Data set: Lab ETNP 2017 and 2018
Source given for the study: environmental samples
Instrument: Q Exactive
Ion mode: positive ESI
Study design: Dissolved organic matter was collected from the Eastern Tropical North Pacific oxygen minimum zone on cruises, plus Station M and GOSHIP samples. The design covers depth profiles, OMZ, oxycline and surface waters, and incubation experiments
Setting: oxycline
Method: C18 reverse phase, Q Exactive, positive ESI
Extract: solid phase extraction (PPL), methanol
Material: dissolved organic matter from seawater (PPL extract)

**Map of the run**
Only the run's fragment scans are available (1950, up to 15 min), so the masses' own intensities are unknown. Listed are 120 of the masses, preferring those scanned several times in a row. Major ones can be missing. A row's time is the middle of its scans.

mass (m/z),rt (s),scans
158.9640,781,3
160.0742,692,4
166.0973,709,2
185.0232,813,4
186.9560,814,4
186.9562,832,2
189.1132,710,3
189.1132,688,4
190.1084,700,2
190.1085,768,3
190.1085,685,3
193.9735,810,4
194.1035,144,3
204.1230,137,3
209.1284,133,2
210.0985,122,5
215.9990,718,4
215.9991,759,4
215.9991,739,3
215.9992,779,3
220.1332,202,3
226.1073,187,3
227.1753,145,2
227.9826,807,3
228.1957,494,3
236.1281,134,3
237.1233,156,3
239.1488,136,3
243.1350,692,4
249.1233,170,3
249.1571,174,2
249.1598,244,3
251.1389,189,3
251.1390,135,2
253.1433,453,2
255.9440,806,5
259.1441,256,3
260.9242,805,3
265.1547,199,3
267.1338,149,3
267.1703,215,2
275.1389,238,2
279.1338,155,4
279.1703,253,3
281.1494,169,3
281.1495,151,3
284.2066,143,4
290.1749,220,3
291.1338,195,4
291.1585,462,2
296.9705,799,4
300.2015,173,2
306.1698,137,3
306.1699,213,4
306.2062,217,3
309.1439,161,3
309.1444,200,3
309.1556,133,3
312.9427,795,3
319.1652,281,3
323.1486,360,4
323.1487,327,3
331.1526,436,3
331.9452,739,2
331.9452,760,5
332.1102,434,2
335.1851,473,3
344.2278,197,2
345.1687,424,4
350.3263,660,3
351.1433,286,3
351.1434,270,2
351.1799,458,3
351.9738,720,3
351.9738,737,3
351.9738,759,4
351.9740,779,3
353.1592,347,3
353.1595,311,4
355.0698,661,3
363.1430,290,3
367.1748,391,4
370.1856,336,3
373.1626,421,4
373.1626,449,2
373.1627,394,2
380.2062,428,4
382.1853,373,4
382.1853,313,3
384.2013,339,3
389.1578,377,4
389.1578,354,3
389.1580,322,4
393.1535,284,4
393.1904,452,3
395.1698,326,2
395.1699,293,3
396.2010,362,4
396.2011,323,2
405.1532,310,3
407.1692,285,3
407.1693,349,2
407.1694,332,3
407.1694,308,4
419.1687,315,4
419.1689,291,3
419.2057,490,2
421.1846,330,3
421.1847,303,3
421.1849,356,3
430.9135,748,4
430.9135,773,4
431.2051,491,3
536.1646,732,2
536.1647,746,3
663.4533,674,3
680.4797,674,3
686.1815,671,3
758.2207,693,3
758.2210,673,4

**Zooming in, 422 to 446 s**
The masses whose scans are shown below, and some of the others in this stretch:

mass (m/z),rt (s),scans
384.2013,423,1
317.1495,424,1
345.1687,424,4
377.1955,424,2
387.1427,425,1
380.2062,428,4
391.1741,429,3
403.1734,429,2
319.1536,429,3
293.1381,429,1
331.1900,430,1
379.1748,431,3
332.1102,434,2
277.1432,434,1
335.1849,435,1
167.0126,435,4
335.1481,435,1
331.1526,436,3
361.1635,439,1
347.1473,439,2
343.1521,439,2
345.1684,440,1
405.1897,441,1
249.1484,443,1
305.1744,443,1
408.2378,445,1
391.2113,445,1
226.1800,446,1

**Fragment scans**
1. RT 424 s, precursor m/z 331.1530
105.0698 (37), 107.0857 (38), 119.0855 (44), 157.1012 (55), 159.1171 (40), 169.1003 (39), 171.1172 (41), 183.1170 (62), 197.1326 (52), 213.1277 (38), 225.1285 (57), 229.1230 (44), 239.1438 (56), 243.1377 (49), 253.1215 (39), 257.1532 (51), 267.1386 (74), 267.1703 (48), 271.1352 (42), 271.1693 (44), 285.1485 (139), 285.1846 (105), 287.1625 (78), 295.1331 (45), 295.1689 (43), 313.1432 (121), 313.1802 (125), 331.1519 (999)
Precursor loses H2O to 313.1432, CO2 to 287.1625, CH2O2 to 285.1485, C2H2O3 to 257.1532. By mass alone: 171.1172 C13H15+, 159.1171 C12H15+, 157.1012 C12H13+, 119.0855 C9H11+, 107.0857 C8H11+, 105.0698 C8H9+. Formula: undetermined. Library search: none.

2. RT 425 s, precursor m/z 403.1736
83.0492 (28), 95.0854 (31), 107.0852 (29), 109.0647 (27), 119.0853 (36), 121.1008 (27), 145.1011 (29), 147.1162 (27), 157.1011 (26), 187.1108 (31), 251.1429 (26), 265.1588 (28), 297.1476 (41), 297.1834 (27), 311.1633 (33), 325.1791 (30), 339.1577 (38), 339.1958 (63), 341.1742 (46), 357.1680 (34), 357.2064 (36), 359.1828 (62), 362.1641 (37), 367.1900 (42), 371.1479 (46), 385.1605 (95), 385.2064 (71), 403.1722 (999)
Best ion formula, uncertain: C20H28NaO7+. A better scan would help confirm this.
Annotated peaks:
  83.0492 C5H7O+
  95.0854 C7H11+
  107.0852 C8H11+
  109.0647 C7H9O+
  119.0853 C9H11+
  121.1008 C9H13+
  145.1011 C11H13+
  147.1162 C11H15+
  157.1011 C12H13+
  187.1108 C13H15O+
  251.1429 C18H19O+
  265.1588 C19H21O+
  297.1476 C19H21O3+
  297.1834 C18H26NaO2+
  311.1633 C20H23O3+
  339.1577 C19H24NaO4+ (CH2O2 + H2O lost)
  357.1680 C19H26NaO5+ (CH2O2 lost)
  359.1828 C19H28NaO5+ (CO2 lost)
  371.1479 C19H24NaO6+ (CH4O lost)
  403.1722 C20H28NaO7+ (precursor)

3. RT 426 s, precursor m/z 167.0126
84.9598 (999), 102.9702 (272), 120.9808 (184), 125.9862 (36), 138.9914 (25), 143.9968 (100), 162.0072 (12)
Reads as inorganic or metal-containing ion.

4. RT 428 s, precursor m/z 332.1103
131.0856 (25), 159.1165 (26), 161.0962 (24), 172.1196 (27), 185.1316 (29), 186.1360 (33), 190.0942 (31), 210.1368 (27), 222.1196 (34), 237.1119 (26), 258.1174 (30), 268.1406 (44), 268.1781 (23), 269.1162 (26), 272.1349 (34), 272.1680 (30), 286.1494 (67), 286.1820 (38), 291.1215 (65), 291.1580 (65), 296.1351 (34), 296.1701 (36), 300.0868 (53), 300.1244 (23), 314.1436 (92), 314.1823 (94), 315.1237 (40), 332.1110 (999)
By mass alone: 172.1196 C6H14N5O+, 131.0856 C10H11+. Formula: undetermined. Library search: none.

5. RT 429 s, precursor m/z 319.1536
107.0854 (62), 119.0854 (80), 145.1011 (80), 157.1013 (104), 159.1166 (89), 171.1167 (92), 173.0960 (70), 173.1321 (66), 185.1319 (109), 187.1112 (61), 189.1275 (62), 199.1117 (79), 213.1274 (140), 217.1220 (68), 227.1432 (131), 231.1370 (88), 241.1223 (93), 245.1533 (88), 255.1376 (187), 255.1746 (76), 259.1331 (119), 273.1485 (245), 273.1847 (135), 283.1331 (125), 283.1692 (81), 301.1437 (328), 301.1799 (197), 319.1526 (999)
Likely formula C18H22O5 ([M+H]+, ion C18H23O5+).
Annotated peaks:
  107.0854 C8H11+
  119.0854 C9H11+
  145.1011 C11H13+
  157.1013 C12H13+
  159.1166 C12H15+
  171.1167 C13H15+
  173.0960 C12H13O+
  173.1321 C13H17+
  185.1319 C14H17+
  187.1112 C13H15O+
  189.1275 C13H17O+
  199.1117 C14H15O+
  213.1274 C15H17O+
  217.1220 C14H17O2+
  227.1432 C16H19O+ (C2H4O4 lost)
  231.1370 C15H19O2+ (C3H4O3 lost)
  241.1223 C16H17O2+ (C2H6O3 lost)
  245.1533 C16H21O2+ (C2H2O3 lost)
  255.1376 C17H19O2+ (CH2O2 + H2O lost)
  259.1331 C16H19O3+ (C2H4O2 lost)
  273.1485 C17H21O3+ (CH2O2 lost)
  283.1331 C18H19O3+ (2 H2O lost)
  301.1437 C18H21O4+ (H2O lost)
  319.1526 C18H23O5+ (precursor)

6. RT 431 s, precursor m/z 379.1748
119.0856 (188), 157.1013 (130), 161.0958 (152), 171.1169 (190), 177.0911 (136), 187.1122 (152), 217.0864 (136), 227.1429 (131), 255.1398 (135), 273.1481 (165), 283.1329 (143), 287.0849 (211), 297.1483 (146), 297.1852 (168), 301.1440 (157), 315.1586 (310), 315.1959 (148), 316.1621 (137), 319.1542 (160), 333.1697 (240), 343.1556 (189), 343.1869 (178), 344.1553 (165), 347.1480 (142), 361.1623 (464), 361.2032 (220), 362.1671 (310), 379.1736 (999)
Likely formula C20H26O7 ([M+H]+, ion C20H27O7+).
Annotated peaks:
  119.0856 C9H11+
  157.1013 C12H13+
  161.0958 C11H13O+
  171.1169 C13H15+
  177.0911 C11H13O2+
  187.1122 C13H15O+
  217.0864 C13H13O3+
  227.1429 C16H19O+
  273.1481 C17H21O3+
  283.1329 C18H19O3+
  297.1483 C19H21O3+
  301.1440 C18H21O4+ (C2H6O3 lost)
  315.1586 C19H23O4+ (CH2O2 + H2O lost)
  319.1542 C18H23O5+ (C2H4O2 lost)
  333.1697 C19H25O5+ (CH2O2 lost)
  347.1480 C19H23O6+ (CH4O lost)
  379.1736 C20H27O7+ (precursor)

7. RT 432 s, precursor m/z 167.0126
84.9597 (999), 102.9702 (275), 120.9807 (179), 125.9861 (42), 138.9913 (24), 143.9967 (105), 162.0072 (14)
Reads as inorganic or metal-containing ion.

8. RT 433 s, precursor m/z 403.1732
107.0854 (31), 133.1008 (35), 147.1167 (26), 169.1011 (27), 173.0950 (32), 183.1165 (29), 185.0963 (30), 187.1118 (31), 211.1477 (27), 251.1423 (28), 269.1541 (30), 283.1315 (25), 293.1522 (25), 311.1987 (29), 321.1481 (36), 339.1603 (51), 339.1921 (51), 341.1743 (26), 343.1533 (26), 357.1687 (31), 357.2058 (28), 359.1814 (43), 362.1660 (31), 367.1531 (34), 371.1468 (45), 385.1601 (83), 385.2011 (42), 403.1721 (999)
Best ion formula, uncertain: C20H28NaO7+.
Annotated peaks:
  107.0854 C8H11+
  133.1008 C10H13+
  147.1167 C11H15+
  169.1011 C13H13+
  183.1165 C14H15+
  185.0963 C13H13O+
  187.1118 C13H15O+
  211.1477 C16H19+
  251.1423 C18H19O+
  269.1541 C18H21O2+
  293.1522 C18H22NaO2+
  343.1533 C20H23O5+
  371.1468 C19H24NaO6+ (CH4O lost)
  403.1721 C20H28NaO7+ (precursor)

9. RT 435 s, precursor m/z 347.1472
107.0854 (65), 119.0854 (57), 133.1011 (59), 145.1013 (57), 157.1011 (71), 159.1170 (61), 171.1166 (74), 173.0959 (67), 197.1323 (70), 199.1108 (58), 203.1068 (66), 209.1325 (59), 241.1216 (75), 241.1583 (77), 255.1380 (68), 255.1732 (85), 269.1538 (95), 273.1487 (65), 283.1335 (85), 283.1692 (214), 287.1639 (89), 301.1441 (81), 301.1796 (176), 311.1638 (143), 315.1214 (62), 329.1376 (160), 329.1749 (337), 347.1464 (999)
Precursor loses H2O to 329.1376, CH4O to 315.1214. By mass alone: 171.1166 C13H15+, 159.1170 C12H15+, 157.1011 C12H13+, 145.1013 C11H13+, 133.1011 C10H13+, 119.0854 C9H11+, 107.0854 C8H11+. Formula: undetermined. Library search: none.

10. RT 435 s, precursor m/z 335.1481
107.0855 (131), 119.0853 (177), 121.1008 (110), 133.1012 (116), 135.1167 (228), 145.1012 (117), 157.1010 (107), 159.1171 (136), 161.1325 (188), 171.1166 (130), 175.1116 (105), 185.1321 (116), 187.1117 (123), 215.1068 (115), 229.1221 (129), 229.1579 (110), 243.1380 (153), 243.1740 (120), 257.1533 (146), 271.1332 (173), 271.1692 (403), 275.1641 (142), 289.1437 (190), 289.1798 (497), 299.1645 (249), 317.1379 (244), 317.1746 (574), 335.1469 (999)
Ion formula C18H23O6+; adduct and structure open.
Annotated peaks:
  107.0855 C8H11+
  119.0853 C9H11+
  121.1008 C9H13+
  133.1012 C10H13+
  135.1167 C10H15+
  145.1012 C11H13+
  157.1010 C12H13+
  159.1171 C12H15+
  161.1325 C12H17+
  171.1166 C13H15+
  175.1116 C12H15O+
  185.1321 C14H17+
  187.1117 C13H15O+
  215.1068 C14H15O2+
  229.1221 C15H17O2+
  229.1579 C16H21O+
  243.1380 C16H19O2+ (C2H4O4 lost)
  257.1533 C17H21O2+ (CH2O4 lost)
  271.1332 C17H19O3+ (CH2O2 + H2O lost)
  289.1437 C17H21O4+ (CH2O2 lost)
  317.1379 C18H21O5+ (H2O lost)
  335.1469 C18H23O6+ (precursor)

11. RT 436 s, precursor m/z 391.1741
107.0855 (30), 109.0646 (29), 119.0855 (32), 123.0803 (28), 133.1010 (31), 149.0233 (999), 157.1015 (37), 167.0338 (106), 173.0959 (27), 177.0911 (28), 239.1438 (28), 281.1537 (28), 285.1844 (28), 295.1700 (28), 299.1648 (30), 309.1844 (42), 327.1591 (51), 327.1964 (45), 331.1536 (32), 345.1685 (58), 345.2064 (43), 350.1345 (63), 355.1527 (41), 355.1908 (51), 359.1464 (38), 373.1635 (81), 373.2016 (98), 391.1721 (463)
Likely formula C21H26O7 ([M+H]+, ion C21H27O7+).
Annotated peaks:
  149.0233 C8H5O3+
  167.0338 C8H7O4+
  327.1591 C20H23O4+ (CH2O2 + H2O lost)
  345.1685 C20H25O5+ (CH2O2 lost)
  373.1635 C21H25O6+ (H2O lost)
  391.1721 C21H27O7+ (precursor)

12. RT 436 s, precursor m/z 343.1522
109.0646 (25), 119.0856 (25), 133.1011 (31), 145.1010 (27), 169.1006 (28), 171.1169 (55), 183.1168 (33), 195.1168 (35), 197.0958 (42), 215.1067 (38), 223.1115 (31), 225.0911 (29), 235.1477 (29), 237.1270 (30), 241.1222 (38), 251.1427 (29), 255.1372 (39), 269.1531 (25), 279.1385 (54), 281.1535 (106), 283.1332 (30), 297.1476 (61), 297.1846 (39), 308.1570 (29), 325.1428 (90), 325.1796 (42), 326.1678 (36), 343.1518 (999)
Best ion formula, uncertain: C18H24NaO5+. This ion alone may not settle the call.
Annotated peaks:
  109.0646 C7H9O+
  119.0856 C9H11+
  133.1011 C10H13+
  145.1010 C11H13+
  169.1006 C13H13+
  171.1169 C13H15+
  183.1168 C14H15+
  195.1168 C15H15+
  197.0958 C14H13O+
  215.1067 C14H15O2+
  223.1115 C16H15O+
  225.0911 C15H13O2+
  237.1270 C17H17O+
  241.1222 C16H17O2+
  251.1427 C18H19O+
  255.1372 C17H19O2+
  269.1531 C18H21O2+
  283.1332 C18H19O3+
  343.1518 C18H24NaO5+ (precursor)

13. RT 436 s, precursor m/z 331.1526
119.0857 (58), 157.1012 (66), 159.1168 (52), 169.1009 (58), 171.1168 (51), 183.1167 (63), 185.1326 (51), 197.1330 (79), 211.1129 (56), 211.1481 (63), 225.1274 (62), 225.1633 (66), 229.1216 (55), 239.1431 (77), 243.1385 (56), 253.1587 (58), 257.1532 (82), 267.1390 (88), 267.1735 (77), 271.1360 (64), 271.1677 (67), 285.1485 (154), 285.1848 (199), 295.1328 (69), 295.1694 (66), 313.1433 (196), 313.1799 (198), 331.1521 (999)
Ion formula C19H23O5+; adduct and structure open.
Annotated peaks:
  119.0857 C9H11+
  157.1012 C12H13+
  159.1168 C12H15+
  169.1009 C13H13+
  171.1168 C13H15+
  183.1167 C14H15+
  185.1326 C14H17+
  197.1330 C15H17+
  211.1481 C16H19+
  225.1274 C16H17O+
  225.1633 C17H21+
  229.1216 C15H17O2+
  239.1431 C17H19O+ (C2H4O4 lost)
  243.1385 C16H19O2+ (C3H4O3 lost)
  253.1587 C18H21O+ (CH2O4 lost)
  257.1532 C17H21O2+ (C2H2O3 lost)
  285.1485 C18H21O3+ (CH2O2 lost)
  295.1328 C19H19O3+ (2 H2O lost)
  313.1433 C19H21O4+ (H2O lost)
  331.1521 C19H23O5+ (precursor)

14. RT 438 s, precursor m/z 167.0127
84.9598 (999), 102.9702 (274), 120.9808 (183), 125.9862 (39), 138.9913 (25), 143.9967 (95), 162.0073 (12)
Reads as inorganic or metal-containing ion.

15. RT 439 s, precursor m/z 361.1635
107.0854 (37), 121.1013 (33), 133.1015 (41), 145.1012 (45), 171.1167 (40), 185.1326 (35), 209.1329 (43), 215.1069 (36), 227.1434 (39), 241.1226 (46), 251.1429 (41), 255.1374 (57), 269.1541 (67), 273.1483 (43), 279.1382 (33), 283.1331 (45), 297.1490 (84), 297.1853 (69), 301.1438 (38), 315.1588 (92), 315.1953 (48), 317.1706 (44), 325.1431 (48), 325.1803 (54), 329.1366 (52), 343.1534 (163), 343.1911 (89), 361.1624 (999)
Precursor loses H2O to 343.1534, CH4O to 329.1366, 2 H2O to 325.1431, CH2O2 to 315.1588. By mass alone: 171.1167 C13H15+, 145.1012 C11H13+, 133.1015 C10H13+, 121.1013 C9H13+, 107.0854 C8H11+. Formula: undetermined. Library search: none.

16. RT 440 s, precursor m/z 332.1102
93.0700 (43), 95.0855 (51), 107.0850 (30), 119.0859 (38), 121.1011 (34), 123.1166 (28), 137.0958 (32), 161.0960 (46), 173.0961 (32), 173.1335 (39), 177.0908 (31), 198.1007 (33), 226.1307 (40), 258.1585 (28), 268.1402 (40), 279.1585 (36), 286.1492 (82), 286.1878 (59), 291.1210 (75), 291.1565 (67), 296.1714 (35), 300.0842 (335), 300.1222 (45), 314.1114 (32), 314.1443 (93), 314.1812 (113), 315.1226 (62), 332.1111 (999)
Best ion formula, uncertain: C15H19NNaO6+.

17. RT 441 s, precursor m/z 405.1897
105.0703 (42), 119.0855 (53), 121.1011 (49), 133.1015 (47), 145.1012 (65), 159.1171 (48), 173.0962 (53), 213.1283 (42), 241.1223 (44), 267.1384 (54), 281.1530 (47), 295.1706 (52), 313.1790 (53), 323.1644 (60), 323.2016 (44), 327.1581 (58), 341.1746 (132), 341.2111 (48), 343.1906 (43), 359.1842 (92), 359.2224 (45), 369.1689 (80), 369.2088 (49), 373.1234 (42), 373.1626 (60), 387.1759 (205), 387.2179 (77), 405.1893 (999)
Likely formula C22H28O7 ([M+H]+, ion C22H29O7+).
Annotated peaks:
  105.0703 C8H9+
  119.0855 C9H11+
  121.1011 C9H13+
  133.1015 C10H13+
  145.1012 C11H13+
  159.1171 C12H15+
  173.0962 C12H13O+
  213.1283 C15H17O+
  241.1223 C16H17O2+
  267.1384 C18H19O2+
  281.1530 C19H21O2+
  313.1790 C20H25O3+ (C2H4O4 lost)
  323.1644 C21H23O3+
  327.1581 C20H23O4+ (C2H6O3 lost)
  341.1746 C21H25O4+ (CH2O2 + H2O lost)
  343.1906 C21H27O4+ (CH2O3 lost)
  359.1842 C21H27O5+ (CH2O2 lost)
  369.1689 C22H25O5+ (2 H2O lost)
  405.1893 C22H29O7+ (precursor)

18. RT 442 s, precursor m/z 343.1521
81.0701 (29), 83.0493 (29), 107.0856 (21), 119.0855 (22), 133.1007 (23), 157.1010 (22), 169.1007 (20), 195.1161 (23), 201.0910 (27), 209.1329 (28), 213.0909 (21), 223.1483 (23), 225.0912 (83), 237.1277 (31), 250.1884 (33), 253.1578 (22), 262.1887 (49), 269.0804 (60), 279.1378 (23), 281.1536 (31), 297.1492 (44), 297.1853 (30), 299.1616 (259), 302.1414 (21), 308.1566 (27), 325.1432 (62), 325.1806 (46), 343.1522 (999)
Likely formula C18H24O5 ([M+Na]+, ion C18H24NaO5+). This ion alone may not settle the call.
Annotated peaks:
  81.0701 C6H9+
  83.0493 C5H7O+
  107.0856 C8H11+
  119.0855 C9H11+
  133.1007 C10H13+
  157.1010 C12H13+
  169.1007 C13H13+
  195.1161 C15H15+
  201.0910 C13H13O2+
  209.1329 C16H17+
  213.0909 C14H13O2+
  223.1483 C17H19+
  225.0912 C15H13O2+
  237.1277 C17H17O+
  299.1616 C17H24NaO3+ (CO2 lost)
  343.1522 C18H24NaO5+ (precursor)

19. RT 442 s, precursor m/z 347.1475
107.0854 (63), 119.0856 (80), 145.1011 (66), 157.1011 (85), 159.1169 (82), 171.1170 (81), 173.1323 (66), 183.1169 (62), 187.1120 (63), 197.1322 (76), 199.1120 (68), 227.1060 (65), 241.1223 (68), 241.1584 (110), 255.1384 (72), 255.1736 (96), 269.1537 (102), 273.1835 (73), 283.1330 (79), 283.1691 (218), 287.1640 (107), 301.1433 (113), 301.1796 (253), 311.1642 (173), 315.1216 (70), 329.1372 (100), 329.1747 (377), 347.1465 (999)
Precursor loses H2O to 329.1372, CH4O to 315.1216, CH2O2 to 301.1433. By mass alone: 173.1323 C13H17+, 171.1170 C13H15+, 159.1169 C12H15+, 157.1011 C12H13+, 145.1011 C11H13+, 119.0856 C9H11+, 107.0854 C8H11+. Formula: undetermined. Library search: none.

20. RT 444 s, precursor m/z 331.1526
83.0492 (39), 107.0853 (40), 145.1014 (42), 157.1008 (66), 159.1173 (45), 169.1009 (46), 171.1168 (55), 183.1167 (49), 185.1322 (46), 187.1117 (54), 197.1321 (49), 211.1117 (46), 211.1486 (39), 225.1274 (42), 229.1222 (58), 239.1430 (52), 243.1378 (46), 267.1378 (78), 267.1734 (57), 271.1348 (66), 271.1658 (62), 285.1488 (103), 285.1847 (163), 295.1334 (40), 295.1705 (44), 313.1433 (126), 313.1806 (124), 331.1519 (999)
Precursor loses H2O to 313.1433, CH2O2 + H2O to 267.1378, C6H10O5 to 169.1009. By mass alone: 171.1168 C13H15+, 169.1009 C13H13+, 159.1173 C12H15+, 157.1008 C12H13+, 145.1014 C11H13+, 107.0853 C8H11+, 83.0492 C5H7O+. Formula: undetermined. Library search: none.

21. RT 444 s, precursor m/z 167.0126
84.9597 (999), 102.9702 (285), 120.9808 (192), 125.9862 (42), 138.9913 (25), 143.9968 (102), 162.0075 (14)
Reads as inorganic or metal-containing ion.

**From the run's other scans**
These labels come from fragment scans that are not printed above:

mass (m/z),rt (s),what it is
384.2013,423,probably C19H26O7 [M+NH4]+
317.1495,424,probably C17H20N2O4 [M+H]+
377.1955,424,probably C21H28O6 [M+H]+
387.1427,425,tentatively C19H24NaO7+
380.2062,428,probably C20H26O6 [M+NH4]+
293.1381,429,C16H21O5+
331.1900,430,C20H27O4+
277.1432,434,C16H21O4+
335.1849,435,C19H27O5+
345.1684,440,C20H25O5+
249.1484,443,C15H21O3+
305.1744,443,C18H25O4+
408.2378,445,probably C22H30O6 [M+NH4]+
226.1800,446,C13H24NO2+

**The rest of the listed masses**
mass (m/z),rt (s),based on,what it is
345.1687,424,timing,probably [M+H-H2O]+ of the molecule that gives 380.2062 (C20H26O6)
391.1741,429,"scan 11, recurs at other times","probably C21H26O7 [M+H]+ (perhaps background, or a peak's tail)"
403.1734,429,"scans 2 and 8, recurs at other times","tentatively C20H28NaO7+ (perhaps background, or a peak's tail)"
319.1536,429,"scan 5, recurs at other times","probably C18H22O5 [M+H]+ (perhaps background, or a peak's tail)"
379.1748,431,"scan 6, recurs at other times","probably C20H26O7 [M+H]+ (perhaps background, or a peak's tail)"
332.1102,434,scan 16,tentatively C15H19NNaO6+
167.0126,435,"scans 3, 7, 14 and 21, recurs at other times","probably an inorganic or metal-containing ion (perhaps background, or a peak's tail)"
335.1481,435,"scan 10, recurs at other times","C18H23O6+ (perhaps background, or a peak's tail)"
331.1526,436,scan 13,C19H23O5+
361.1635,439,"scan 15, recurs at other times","no label (perhaps background, or a peak's tail)"
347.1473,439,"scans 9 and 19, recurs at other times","no label (perhaps background, or a peak's tail)"
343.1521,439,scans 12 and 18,probably C18H24O5 [M+Na]+
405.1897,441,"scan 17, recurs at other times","probably C22H28O7 [M+H]+ (perhaps background, or a peak's tail)"
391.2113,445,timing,probably [M+H]+ of the molecule that gives 408.2378 (C22H30O6)

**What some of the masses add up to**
- At 428 s, 2 masses probably come from one molecule, C20H26O6: 380.2062 [M+NH4]+ and 345.1687 [M+H-H2O]+.
- At 445 s, 2 masses probably come from one molecule, C22H30O6: 408.2378 [M+NH4]+ and 391.2113 [M+H]+.